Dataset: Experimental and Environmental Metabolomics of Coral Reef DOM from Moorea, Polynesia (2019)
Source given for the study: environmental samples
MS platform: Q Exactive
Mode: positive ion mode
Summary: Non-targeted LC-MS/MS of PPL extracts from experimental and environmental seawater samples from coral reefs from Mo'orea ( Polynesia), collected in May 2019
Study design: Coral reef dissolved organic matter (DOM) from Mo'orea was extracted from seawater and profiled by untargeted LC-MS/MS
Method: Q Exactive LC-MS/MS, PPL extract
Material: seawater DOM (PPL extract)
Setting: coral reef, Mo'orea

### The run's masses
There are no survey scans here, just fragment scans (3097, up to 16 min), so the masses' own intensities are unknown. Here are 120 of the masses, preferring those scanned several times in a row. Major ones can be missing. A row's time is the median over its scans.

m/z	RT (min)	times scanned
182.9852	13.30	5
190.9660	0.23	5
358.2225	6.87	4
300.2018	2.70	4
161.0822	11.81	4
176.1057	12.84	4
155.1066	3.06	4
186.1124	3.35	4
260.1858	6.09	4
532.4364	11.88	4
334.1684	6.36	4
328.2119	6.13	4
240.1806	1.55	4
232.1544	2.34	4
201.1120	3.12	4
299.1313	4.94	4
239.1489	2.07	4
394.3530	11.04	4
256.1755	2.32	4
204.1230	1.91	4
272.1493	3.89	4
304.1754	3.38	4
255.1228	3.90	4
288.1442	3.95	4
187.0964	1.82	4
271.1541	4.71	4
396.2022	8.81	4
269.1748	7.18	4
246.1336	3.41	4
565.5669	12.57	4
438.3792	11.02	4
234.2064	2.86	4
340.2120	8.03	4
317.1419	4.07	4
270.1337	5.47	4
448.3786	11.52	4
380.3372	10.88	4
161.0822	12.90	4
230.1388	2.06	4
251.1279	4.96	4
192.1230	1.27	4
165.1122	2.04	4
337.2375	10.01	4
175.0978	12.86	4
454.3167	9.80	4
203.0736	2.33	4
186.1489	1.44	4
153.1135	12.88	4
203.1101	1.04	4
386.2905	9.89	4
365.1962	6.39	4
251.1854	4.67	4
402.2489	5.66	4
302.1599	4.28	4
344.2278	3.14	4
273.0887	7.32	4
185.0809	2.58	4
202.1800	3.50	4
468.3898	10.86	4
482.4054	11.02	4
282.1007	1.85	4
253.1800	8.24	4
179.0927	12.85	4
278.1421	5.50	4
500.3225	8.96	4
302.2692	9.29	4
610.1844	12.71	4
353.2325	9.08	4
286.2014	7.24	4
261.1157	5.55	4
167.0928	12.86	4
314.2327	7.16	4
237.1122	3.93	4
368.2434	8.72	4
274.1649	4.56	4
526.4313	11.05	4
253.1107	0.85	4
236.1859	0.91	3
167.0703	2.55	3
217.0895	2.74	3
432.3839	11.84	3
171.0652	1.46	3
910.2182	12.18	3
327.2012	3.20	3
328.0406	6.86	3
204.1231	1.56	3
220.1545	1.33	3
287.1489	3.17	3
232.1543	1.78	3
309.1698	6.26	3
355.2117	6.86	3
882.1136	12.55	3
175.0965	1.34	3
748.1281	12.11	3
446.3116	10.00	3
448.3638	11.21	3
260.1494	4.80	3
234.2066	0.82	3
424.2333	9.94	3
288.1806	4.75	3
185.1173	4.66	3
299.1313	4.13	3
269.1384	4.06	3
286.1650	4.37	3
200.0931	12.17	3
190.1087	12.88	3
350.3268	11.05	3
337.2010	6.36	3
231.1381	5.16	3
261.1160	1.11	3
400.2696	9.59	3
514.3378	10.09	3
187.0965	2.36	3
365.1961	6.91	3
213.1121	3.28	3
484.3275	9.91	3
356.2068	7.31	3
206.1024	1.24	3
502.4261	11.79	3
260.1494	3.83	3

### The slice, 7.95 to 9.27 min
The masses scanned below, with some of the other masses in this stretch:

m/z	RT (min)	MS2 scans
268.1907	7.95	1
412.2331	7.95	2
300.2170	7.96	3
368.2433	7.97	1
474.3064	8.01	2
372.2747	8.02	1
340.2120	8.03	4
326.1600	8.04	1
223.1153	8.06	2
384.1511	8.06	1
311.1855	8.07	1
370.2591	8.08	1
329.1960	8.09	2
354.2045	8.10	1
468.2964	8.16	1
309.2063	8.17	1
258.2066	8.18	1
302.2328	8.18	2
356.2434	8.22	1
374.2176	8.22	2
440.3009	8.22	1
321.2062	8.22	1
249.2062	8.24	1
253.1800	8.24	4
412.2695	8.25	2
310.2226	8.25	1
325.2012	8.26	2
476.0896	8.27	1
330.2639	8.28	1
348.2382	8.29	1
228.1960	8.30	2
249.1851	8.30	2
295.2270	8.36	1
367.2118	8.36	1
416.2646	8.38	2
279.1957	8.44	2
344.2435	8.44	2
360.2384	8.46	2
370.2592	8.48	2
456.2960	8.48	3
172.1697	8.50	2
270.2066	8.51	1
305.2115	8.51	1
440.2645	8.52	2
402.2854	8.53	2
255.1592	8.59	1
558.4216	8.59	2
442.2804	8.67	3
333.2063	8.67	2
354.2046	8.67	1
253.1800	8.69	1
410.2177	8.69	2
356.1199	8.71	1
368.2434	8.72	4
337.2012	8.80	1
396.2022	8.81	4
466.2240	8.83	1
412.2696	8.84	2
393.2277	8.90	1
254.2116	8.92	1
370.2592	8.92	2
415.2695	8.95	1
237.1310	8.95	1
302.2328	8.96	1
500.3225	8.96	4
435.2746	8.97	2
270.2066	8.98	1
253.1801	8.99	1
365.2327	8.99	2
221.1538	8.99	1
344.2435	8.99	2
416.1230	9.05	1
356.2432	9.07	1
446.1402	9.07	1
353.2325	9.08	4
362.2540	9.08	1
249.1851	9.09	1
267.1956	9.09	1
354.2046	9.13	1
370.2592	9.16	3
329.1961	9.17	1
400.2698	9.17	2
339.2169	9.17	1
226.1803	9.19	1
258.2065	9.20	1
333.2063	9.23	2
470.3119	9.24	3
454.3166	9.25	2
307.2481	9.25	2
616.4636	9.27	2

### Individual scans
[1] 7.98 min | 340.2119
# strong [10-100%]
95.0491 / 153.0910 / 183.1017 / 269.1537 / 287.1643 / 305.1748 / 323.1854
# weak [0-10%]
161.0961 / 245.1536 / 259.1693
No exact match. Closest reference: Isolactarorufin, CC1(C)CC2C(C1)C(C)(O)C13CC1(COC3=O)C2O ([M+NH4]+ 284.1856), shifted by +56.0262 (+C3H4O). Likely C18H26O5, observed as [M+NH4]+. Treat the relationship as a lead only.
Assigned peaks: 323.1854 C18H27O5+ | 305.1748 C18H25O4+ | 287.1643 C18H23O3+ | 269.1537 C18H21O2+ | 259.1693 C17H23O2+ | 245.1536 C16H21O2+ | 161.0961 C11H13O+ | 95.0491 C6H7O+

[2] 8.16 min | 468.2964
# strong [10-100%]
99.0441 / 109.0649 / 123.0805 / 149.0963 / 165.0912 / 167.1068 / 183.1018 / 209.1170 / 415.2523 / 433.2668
Ion C25H42NO7+, likely [M+NH4]+ of C25H38O7; structure open. Estimated probability 0.87.
Assigned peaks: 209.1170 C12H17O3+ | 183.1018 C10H15O3+ | 167.1068 C10H15O2+ | 165.0912 C10H13O2+ | 109.0649 C7H9O+ | 99.0441 C5H7O2+

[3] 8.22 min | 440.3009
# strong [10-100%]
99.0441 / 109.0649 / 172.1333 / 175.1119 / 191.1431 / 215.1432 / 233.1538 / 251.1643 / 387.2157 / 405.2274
Tentative composition C24H42NO6+. Estimated probability 0.90.
Assigned peaks: 251.1643 C15H23O3+ | 233.1538 C15H21O2+ | 215.1432 C15H19O+ | 191.1431 C13H19O+ | 175.1119 C12H15O+ | 172.1333 C9H18NO2+ | 109.0649 C7H9O+ | 99.0441 C5H7O2+

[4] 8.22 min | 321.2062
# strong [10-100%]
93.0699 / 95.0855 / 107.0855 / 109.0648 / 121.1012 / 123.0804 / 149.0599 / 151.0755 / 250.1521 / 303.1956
Ion C19H29O4+, likely [M+H]+ of C19H28O4; structure open. Estimated probability 0.91.
Assigned peaks: 303.1956 C19H27O3+ | 151.0755 C9H11O2+ | 149.0599 C9H9O2+ | 109.0648 C7H9O+ | 107.0855 C8H11+ | 95.0855 C7H11+ | 93.0699 C7H9+
Structure candidates for C19H28O4 [M+H]+, most likely first: 0.08 CC(=CC=CC(C)=CCC(O)CC(C)O)C=C(C)C=CC(=O)O | 0.07 CC1CCC(O)C(C)C=CC(=O)OC(C)C(C)C=CC=CC1=O | 0.85 other

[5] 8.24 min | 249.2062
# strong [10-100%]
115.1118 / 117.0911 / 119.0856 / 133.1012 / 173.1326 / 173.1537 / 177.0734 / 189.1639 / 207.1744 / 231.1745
Ion C13H29O4+, likely [M+H]+ of C13H28O4; structure open.

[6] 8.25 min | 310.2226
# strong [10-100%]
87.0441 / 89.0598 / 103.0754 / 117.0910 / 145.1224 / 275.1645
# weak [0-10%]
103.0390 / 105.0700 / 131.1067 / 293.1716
Ion C14H32NO6+, likely [M+NH4]+ of C14H28O6; structure open. Estimated probability 0.89.
Assigned peaks: 145.1224 C8H17O2+ | 131.1067 C7H15O2+ | 117.0910 C6H13O2+ | 105.0700 C8H9+ | 103.0754 C5H11O2+ | 103.0390 C4H7O3+ | 89.0598 C4H9O2+ | 87.0441 C4H7O2+
Structure candidates for C14H28O6 [M+NH4]+, most likely first: 0.08 CCCCOCCOCCOCC(=O)OCCOCC (in silico) | 0.05 ethyl 2-[2-[2-(2-butoxyethoxy)ethoxy]ethoxy]acetate, CCCCOCCOCCOCCOCC(=O)OCC | 0.87 other

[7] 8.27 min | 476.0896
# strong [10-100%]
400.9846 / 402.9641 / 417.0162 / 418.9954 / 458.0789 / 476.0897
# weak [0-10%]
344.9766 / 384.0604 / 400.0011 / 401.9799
Precursor loses H2O to 458.0789, C3H9N to 417.0162. No confident formula. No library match.

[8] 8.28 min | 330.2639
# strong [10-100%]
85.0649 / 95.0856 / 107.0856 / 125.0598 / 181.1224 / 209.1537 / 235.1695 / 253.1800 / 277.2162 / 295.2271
Composition C18H36NO4+; not identified further. Estimated probability 0.91.
Assigned peaks: 295.2271 C18H31O3+ | 277.2162 C18H29O2+ | 253.1800 C15H25O3+ | 235.1695 C15H23O2+ | 181.1224 C11H17O2+ | 125.0598 C7H9O2+ | 107.0856 C8H11+ | 95.0856 C7H11+ | 85.0649 C5H9O+

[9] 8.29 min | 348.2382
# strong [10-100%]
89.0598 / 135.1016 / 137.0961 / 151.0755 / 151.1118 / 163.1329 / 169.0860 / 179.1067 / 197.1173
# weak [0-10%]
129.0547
Ion C17H34NO6+, likely [M+NH4]+ of C17H30O6; structure open. A better scan would help confirm this. Estimated probability 0.89.
Assigned peaks: 179.1067 C11H15O2+ | 169.0860 C9H13O3+ | 163.1329 C8H19O3+ | 151.1118 C10H15O+ | 151.0755 C9H11O2+ | 137.0961 C9H13O+ | 135.1016 C6H15O3+ | 129.0547 C6H9O3+ | 89.0598 C4H9O2+

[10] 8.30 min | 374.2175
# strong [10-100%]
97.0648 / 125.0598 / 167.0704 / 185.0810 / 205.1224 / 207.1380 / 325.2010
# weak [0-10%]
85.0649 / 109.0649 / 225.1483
Ion C18H32NO7+, likely [M+NH4]+ of C18H28O7; structure open. Estimated probability 0.95.
Assigned peaks: 225.1483 C13H21O3+ | 207.1380 C13H19O2+ | 205.1224 C13H17O2+ | 185.0810 C9H13O4+ | 167.0704 C9H11O3+ | 125.0598 C7H9O2+ | 109.0649 C7H9O+ | 97.0648 C6H9O+ | 85.0649 C5H9O+

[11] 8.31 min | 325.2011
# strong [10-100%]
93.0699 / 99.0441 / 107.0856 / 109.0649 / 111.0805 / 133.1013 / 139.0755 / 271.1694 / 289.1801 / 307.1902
Composition C18H29O5+; not identified further. Estimated probability 0.99.
Assigned peaks: 307.1902 C18H27O4+ | 289.1801 C18H25O3+ | 271.1694 C18H23O2+ | 139.0755 C8H11O2+ | 111.0805 C7H11O+ | 109.0649 C7H9O+ | 107.0856 C8H11+ | 99.0441 C5H7O2+ | 93.0699 C7H9+

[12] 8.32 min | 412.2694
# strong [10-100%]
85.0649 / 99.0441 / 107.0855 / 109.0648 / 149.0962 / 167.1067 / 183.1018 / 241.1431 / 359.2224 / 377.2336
Ion C22H38NO6+, likely [M+NH4]+ of C22H34O6; structure open. Estimated probability 0.96.
Assigned peaks: 377.2336 C22H33O5+ | 359.2224 C22H31O4+ | 241.1431 C13H21O4+ | 183.1018 C10H15O3+ | 167.1067 C10H15O2+ | 109.0648 C7H9O+ | 107.0855 C8H11+ | 99.0441 C5H7O2+ | 85.0649 C5H9O+

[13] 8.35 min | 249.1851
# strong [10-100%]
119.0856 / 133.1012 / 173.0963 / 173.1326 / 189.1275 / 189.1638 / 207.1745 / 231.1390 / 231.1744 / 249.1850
Composition C16H25O2+; not identified further. Estimated probability 1.00.
Assigned peaks: 249.1850 C16H25O2+ (precursor) | 231.1744 C16H23O+ | 207.1745 C14H23O+ | 189.1638 C14H21+ | 189.1275 C13H17O+ | 173.1326 C13H17+ | 119.0856 C9H11+

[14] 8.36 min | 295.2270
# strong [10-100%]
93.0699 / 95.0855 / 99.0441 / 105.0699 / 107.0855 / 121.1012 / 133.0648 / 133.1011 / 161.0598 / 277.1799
Composition C18H31O3+; not identified further. Estimated probability 0.99.
Assigned peaks: 133.0648 C9H9O+ | 107.0855 C8H11+ | 105.0699 C8H9+ | 99.0441 C5H7O2+ | 95.0855 C7H11+ | 93.0699 C7H9+

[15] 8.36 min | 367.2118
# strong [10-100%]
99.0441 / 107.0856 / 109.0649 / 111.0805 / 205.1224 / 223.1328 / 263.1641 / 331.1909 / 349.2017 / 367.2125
Composition C20H31O6+; not identified further. A better scan would help confirm this. Estimated probability 0.97.
Assigned peaks: 367.2125 C20H31O6+ (precursor) | 349.2017 C20H29O5+ | 331.1909 C20H27O4+ | 263.1641 C16H23O3+ | 223.1328 C13H19O3+ | 205.1224 C13H17O2+ | 111.0805 C7H11O+ | 109.0649 C7H9O+ | 107.0856 C8H11+ | 99.0441 C5H7O2+

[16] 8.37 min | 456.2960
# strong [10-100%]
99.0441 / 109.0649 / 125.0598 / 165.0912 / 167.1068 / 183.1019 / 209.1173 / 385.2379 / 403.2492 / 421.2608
Ion C24H42NO7+, likely [M+NH4]+ of C24H38O7; structure open. Estimated probability 0.90.
Assigned peaks: 403.2492 C24H35O5+ | 385.2379 C24H33O4+ | 209.1173 C12H17O3+ | 183.1019 C10H15O3+ | 167.1068 C10H15O2+ | 165.0912 C10H13O2+ | 125.0598 C7H9O2+ | 109.0649 C7H9O+ | 99.0441 C5H7O2+

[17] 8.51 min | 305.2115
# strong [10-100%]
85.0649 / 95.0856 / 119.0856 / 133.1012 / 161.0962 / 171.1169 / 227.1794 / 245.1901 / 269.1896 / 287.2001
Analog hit: Testololactone | CC12CCC3C(CC=C4CC(=O)CCC43C)C1CCC(=O)O2 | [M+H]+ | delta +2.0157 | +H2. Ion C19H29O3+, neutral C19H28O3. The scaffold is a hypothesis.
Assigned peaks: 287.2001 C19H27O2+ | 269.1896 C19H25O+ | 245.1901 C17H25O+ | 227.1794 C17H23+ | 171.1169 C13H15+ | 161.0962 C11H13O+ | 119.0856 C9H11+ | 95.0856 C7H11+ | 85.0649 C5H9O+

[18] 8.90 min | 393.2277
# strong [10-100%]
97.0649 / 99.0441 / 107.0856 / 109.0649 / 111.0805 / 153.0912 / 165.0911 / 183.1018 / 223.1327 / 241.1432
Composition C22H33O6+; not identified further. Another ion of the same compound would help confirm this. Estimated probability 0.98.
Assigned peaks: 241.1432 C13H21O4+ | 223.1327 C13H19O3+ | 183.1018 C10H15O3+ | 165.0911 C10H13O2+ | 153.0912 C9H13O2+ | 111.0805 C7H11O+ | 109.0649 C7H9O+ | 107.0856 C8H11+ | 99.0441 C5H7O2+ | 97.0649 C6H9O+

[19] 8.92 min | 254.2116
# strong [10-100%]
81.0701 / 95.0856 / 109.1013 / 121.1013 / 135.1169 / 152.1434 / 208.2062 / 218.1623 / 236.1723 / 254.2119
Composition C15H28NO2+; not identified further. Estimated probability 0.99.
Assigned peaks: 254.2119 C15H28NO2+ (precursor) | 208.2062 C14H26N+ | 152.1434 C10H18N+ | 135.1169 C10H15+ | 109.1013 C8H13+ | 95.0856 C7H11+ | 81.0701 C6H9+

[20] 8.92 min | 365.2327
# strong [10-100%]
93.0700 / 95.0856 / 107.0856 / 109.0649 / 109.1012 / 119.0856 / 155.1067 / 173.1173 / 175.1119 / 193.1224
Ion C21H33O5+, likely [M+H]+ of C21H32O5; structure open. Estimated probability 0.84.
Assigned peaks: 193.1224 C12H17O2+ | 175.1119 C12H15O+ | 173.1173 C9H17O3+ | 155.1067 C9H15O2+ | 119.0856 C9H11+ | 109.1012 C8H13+ | 109.0649 C7H9O+ | 107.0856 C8H11+ | 95.0856 C7H11+ | 93.0700 C7H9+
Structure candidates for C21H32O5 [M+H]+, most likely first: 0.10 Pteridic acid A, CCC1C=CC2(OC1C)OC(C(C)C=CC=CC(=O)O)C(C)C(O)C2C | 0.04 CC1CC2CC3(C)OC3C3(C)OOC(C)(C)C3=CCC3(C)CCC1(O2)O3 | 0.86 other

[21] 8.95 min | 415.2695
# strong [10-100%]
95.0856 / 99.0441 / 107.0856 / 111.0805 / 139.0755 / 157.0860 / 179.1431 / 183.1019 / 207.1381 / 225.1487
Ion C22H39O7+, likely [M+H]+ of C22H38O7; structure open. Estimated probability 0.83.
Assigned peaks: 225.1487 C13H21O3+ | 207.1381 C13H19O2+ | 183.1019 C10H15O3+ | 179.1431 C12H19O+ | 157.0860 C8H13O3+ | 139.0755 C8H11O2+ | 111.0805 C7H11O+ | 107.0856 C8H11+ | 99.0441 C5H7O2+ | 95.0856 C7H11+

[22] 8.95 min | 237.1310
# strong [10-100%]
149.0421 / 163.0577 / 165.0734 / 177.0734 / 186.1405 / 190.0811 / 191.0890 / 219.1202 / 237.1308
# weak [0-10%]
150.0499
Composition C14H21OS+; not identified further. Estimated probability 0.99.
Assigned peaks: 237.1308 C14H21OS+ (precursor) | 219.1202 C14H19S+ | 191.0890 C12H15S+ | 190.0811 C12H14S+• | 186.1405 C14H18+• | 177.0734 C11H13S+ | 165.0734 C10H13S+ | 163.0577 C10H11S+ | 150.0499 C9H10S+• | 149.0421 C9H9S+

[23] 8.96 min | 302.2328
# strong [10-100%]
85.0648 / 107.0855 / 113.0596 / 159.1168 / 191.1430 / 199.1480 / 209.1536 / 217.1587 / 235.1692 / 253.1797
Composition C16H32NO4+; not identified further. Estimated probability 0.99.
Assigned peaks: 253.1797 C15H25O3+ | 235.1692 C15H23O2+ | 217.1587 C15H21O+ | 209.1536 C13H21O2+ | 199.1480 C15H19+ | 191.1430 C13H19O+ | 159.1168 C12H15+ | 113.0596 C6H9O2+ | 107.0855 C8H11+ | 85.0648 C5H9O+

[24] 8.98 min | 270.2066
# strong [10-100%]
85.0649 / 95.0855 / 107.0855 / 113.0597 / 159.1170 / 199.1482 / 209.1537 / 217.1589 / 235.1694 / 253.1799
Ion C15H28NO3+, likely [M+NH4]+ of C15H24O3; structure open. Estimated probability 0.99.
Assigned peaks: 253.1799 C15H25O3+ | 235.1694 C15H23O2+ | 217.1589 C15H21O+ | 209.1537 C13H21O2+ | 199.1482 C15H19+ | 159.1170 C12H15+ | 113.0597 C6H9O2+ | 107.0855 C8H11+ | 95.0855 C7H11+ | 85.0649 C5H9O+

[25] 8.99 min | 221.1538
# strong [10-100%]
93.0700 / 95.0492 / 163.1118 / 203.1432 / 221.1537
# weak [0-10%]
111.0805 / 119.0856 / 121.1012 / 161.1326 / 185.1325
Composition C14H21O2+; not identified further. Estimated probability 1.00.
Assigned peaks: 221.1537 C14H21O2+ (precursor) | 203.1432 C14H19O+ | 185.1325 C14H17+ | 163.1118 C11H15O+ | 161.1326 C12H17+ | 119.0856 C9H11+ | 111.0805 C7H11O+ | 95.0492 C6H7O+ | 93.0700 C7H9+

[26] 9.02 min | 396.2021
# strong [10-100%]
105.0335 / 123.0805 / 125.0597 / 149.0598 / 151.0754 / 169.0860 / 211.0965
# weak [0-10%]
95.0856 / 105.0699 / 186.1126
Ion C20H30NO7+, likely [M+NH4]+ of C20H26O7; structure open. Estimated probability 0.99.
Assigned peaks: 211.0965 C11H15O4+ | 186.1126 C9H16NO3+ | 169.0860 C9H13O3+ | 151.0754 C9H11O2+ | 149.0598 C9H9O2+ | 125.0597 C7H9O2+ | 105.0699 C8H9+ | 105.0335 C7H5O+ | 95.0856 C7H11+

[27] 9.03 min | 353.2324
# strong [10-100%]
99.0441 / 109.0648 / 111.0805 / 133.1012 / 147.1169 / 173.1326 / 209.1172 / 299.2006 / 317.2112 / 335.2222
Composition C20H33O5+; not identified further. Estimated probability 0.99.
Assigned peaks: 335.2222 C20H31O4+ | 317.2112 C20H29O3+ | 299.2006 C20H27O2+ | 209.1172 C12H17O3+ | 173.1326 C13H17+ | 147.1169 C11H15+ | 111.0805 C7H11O+ | 109.0648 C7H9O+ | 99.0441 C5H7O2+

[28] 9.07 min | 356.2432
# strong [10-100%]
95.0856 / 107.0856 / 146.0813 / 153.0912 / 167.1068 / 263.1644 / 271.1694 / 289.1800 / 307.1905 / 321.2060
Composition C19H34NO5+; not identified further. Estimated probability 1.00.
Assigned peaks: 321.2060 C19H29O4+ | 307.1905 C18H27O4+ | 289.1800 C18H25O3+ | 271.1694 C18H23O2+ | 263.1644 C16H23O3+ | 167.1068 C10H15O2+ | 153.0912 C9H13O2+ | 107.0856 C8H11+ | 95.0856 C7H11+

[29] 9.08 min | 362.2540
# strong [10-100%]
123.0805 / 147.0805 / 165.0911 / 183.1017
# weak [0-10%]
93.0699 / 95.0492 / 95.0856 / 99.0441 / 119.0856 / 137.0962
Ion C18H36NO6+, likely [M+NH4]+ of C18H32O6; structure open. Estimated probability 0.99.
Assigned peaks: 183.1017 C10H15O3+ | 165.0911 C10H13O2+ | 147.0805 C10H11O+ | 137.0962 C9H13O+ | 95.0856 C7H11+ | 95.0492 C6H7O+ | 93.0699 C7H9+

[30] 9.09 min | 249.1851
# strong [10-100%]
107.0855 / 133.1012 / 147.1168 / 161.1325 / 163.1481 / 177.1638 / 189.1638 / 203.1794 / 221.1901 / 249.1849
Composition C16H25O2+; not identified further. Estimated probability 1.00.
Assigned peaks: 249.1849 C16H25O2+ (precursor) | 221.1901 C15H25O+ | 203.1794 C15H23+ | 189.1638 C14H21+ | 177.1638 C13H21+ | 163.1481 C12H19+ | 161.1325 C12H17+ | 147.1168 C11H15+ | 107.0855 C8H11+

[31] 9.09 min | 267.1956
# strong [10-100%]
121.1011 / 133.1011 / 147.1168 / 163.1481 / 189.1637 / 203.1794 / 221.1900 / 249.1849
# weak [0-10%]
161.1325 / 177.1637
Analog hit: 12,15-dihydroxy-7-methyl-8-oxabicyclo[11.3.0]hexadeca-2,10-dien-9-one | CC1CCCC=CC2CC(O)CC2C(O)C=CC(=O)O1 | [M+H-H2O]+ | delta +4.0313 | +H4. That gives C16H27O3+. Treat the relationship as a lead only.
Assigned peaks: 249.1849 C16H25O2+ | 221.1900 C15H25O+ | 203.1794 C15H23+ | 189.1637 C14H21+ | 177.1637 C13H21+ | 163.1481 C12H19+ | 161.1325 C12H17+ | 147.1168 C11H15+

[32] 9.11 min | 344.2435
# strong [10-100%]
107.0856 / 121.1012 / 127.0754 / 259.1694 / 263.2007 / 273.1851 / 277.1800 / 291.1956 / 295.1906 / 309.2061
Ion C18H34NO5+, likely [M+NH4]+ of C18H30O5; structure open. Estimated probability 0.92.
Assigned peaks: 309.2061 C18H29O4+ | 295.1906 C17H27O4+ | 291.1956 C18H27O3+ | 277.1800 C17H25O3+ | 273.1851 C18H25O2+ | 263.2007 C17H27O2+ | 259.1694 C17H23O2+ | 127.0754 C7H11O2+ | 107.0856 C8H11+

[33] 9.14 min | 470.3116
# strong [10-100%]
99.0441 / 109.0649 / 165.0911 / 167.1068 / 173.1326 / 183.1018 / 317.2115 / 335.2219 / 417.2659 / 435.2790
Ion C25H44NO7+, likely [M+NH4]+ of C25H40O7; structure open. Estimated probability 0.90.
Assigned peaks: 335.2219 C20H31O4+ | 183.1018 C10H15O3+ | 173.1326 C13H17+ | 167.1068 C10H15O2+ | 165.0911 C10H13O2+ | 109.0649 C7H9O+ | 99.0441 C5H7O2+

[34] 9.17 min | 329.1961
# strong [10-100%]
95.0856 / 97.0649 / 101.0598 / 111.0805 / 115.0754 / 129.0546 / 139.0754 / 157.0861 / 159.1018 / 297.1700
Composition C17H29O6+; not identified further. Estimated probability 0.99.
Assigned peaks: 297.1700 C16H25O5+ | 159.1018 C8H15O3+ | 157.0861 C8H13O3+ | 139.0754 C8H11O2+ | 129.0546 C6H9O3+ | 115.0754 C6H11O2+ | 111.0805 C7H11O+ | 101.0598 C5H9O2+ | 97.0649 C6H9O+ | 95.0856 C7H11+

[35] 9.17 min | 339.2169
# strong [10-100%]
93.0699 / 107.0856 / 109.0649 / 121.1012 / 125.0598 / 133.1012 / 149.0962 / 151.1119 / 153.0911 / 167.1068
Ion C19H31O5+, likely [M+H]+ of C19H30O5; structure open. Estimated probability 0.83.
Assigned peaks: 167.1068 C10H15O2+ | 153.0911 C9H13O2+ | 151.1119 C10H15O+ | 125.0598 C7H9O2+ | 109.0649 C7H9O+ | 107.0856 C8H11+ | 93.0699 C7H9+

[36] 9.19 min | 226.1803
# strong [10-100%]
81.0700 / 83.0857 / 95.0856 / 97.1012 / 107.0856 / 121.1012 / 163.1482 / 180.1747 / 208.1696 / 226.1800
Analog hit: Brassylic acid | O=C(O)CCCCCCCCCCCC(=O)O | [M+H-H2O]+ | delta -0.9840 | +HN -O. That gives C13H24NO2+. Reads as O replaced by NH (such as acid to amide). The scaffold is a hypothesis.
Assigned peaks: 226.1800 C13H24NO2+ (precursor) | 208.1696 C13H22NO+ | 180.1747 C12H22N+ | 163.1482 C12H19+ | 107.0856 C8H11+ | 97.1012 C7H13+ | 95.0856 C7H11+ | 83.0857 C6H11+ | 81.0700 C6H9+

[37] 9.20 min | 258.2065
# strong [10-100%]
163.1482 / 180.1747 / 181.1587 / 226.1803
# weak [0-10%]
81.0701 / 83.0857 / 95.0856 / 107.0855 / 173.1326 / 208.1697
Composition C14H28NO3+; not identified further. Estimated probability 1.00. Class: Fatty Acyls.
Assigned peaks: 226.1803 C13H24NO2+ | 208.1697 C13H22NO+ | 181.1587 C12H21O+ | 180.1747 C12H22N+ | 173.1326 C13H17+ | 163.1482 C12H19+ | 107.0855 C8H11+ | 95.0856 C7H11+ | 83.0857 C6H11+ | 81.0701 C6H9+

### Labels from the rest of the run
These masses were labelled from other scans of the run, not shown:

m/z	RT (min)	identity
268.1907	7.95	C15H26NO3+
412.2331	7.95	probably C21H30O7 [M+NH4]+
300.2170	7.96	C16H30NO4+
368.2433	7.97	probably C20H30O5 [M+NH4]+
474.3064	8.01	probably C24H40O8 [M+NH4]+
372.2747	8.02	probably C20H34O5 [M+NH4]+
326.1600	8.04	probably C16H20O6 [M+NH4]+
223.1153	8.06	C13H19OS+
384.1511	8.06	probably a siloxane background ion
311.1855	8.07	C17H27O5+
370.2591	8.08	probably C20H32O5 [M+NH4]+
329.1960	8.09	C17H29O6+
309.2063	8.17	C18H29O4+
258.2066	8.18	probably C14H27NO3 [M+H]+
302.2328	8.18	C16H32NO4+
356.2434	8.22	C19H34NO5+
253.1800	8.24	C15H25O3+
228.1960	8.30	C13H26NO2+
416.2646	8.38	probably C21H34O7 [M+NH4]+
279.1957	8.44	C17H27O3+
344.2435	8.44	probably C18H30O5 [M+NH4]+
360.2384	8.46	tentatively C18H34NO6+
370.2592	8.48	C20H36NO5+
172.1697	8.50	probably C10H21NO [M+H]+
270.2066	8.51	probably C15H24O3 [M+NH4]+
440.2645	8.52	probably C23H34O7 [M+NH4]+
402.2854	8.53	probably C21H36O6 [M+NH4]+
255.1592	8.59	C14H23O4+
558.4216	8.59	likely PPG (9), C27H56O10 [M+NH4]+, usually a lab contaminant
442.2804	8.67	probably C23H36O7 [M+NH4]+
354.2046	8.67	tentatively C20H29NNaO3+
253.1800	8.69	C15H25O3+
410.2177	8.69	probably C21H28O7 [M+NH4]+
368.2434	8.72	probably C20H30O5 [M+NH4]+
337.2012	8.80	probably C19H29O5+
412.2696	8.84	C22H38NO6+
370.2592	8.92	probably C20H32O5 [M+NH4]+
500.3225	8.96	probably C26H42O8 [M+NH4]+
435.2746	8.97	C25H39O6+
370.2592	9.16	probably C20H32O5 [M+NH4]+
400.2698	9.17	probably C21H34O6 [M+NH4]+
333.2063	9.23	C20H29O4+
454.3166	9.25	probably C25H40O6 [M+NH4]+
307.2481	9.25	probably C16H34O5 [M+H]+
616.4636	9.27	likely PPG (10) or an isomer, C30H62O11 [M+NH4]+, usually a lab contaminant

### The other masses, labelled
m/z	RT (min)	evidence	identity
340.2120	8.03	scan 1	probably C18H26O5 [M+NH4]+
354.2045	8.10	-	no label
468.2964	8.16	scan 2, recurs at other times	probably C25H38O7 [M+NH4]+ (perhaps background, or a peak's tail)
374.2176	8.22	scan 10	probably C18H28O7 [M+NH4]+
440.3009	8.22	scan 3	tentatively C24H42NO6+
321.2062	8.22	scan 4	probably C19H28O4 [M+H]+
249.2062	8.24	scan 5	probably C13H28O4 [M+H]+
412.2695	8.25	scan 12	probably C22H34O6 [M+NH4]+
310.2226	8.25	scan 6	probably C14H28O6 [M+NH4]+
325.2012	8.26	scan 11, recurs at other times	C18H29O5+ (perhaps background, or a peak's tail)
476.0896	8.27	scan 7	no label
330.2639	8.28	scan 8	C18H36NO4+
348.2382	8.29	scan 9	probably C17H30O6 [M+NH4]+
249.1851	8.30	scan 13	C16H25O2+
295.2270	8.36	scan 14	C18H31O3+
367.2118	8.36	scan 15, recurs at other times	probably C20H31O6+ (perhaps background, or a peak's tail)
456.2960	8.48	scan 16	probably C24H38O7 [M+NH4]+
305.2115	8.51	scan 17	probably C19H28O3 [M+H]+
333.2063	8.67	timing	probably [M+H-H2O]+ of the molecule that gives 368.2434 (C20H30O5)
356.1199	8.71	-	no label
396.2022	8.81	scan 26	probably C20H26O7 [M+NH4]+
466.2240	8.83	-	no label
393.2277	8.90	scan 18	probably C22H33O6+
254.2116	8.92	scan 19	C15H28NO2+
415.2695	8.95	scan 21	probably C22H38O7 [M+H]+
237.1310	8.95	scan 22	C14H21OS+
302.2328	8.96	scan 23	C16H32NO4+
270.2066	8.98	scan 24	probably C15H24O3 [M+NH4]+
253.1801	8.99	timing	probably [M+H]+ of the molecule that gives 270.2066 (C15H24O3)
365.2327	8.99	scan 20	probably C21H32O5 [M+H]+
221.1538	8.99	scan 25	C14H21O2+
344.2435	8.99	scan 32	probably C18H30O5 [M+NH4]+
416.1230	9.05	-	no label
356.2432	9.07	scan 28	C19H34NO5+
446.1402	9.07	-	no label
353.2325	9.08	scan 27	C20H33O5+
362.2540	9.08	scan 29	probably C18H32O6 [M+NH4]+
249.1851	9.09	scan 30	C16H25O2+
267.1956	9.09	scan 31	C16H27O3+
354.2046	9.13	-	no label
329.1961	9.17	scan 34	C17H29O6+
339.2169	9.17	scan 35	probably C19H30O5 [M+H]+
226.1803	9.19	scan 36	C13H24NO2+
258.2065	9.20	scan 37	C14H28NO3+
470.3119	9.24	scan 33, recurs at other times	probably C25H40O7 [M+NH4]+ (perhaps background, or a peak's tail)

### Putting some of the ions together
- At 8.72 min, 2 masses probably come from one molecule, C20H30O5: 368.2434 [M+NH4]+ and 333.2063 [M+H-H2O]+.
- At 8.98 min, 2 masses probably come from one molecule, C15H24O3: 270.2066 [M+NH4]+ and 253.1801 [M+H]+.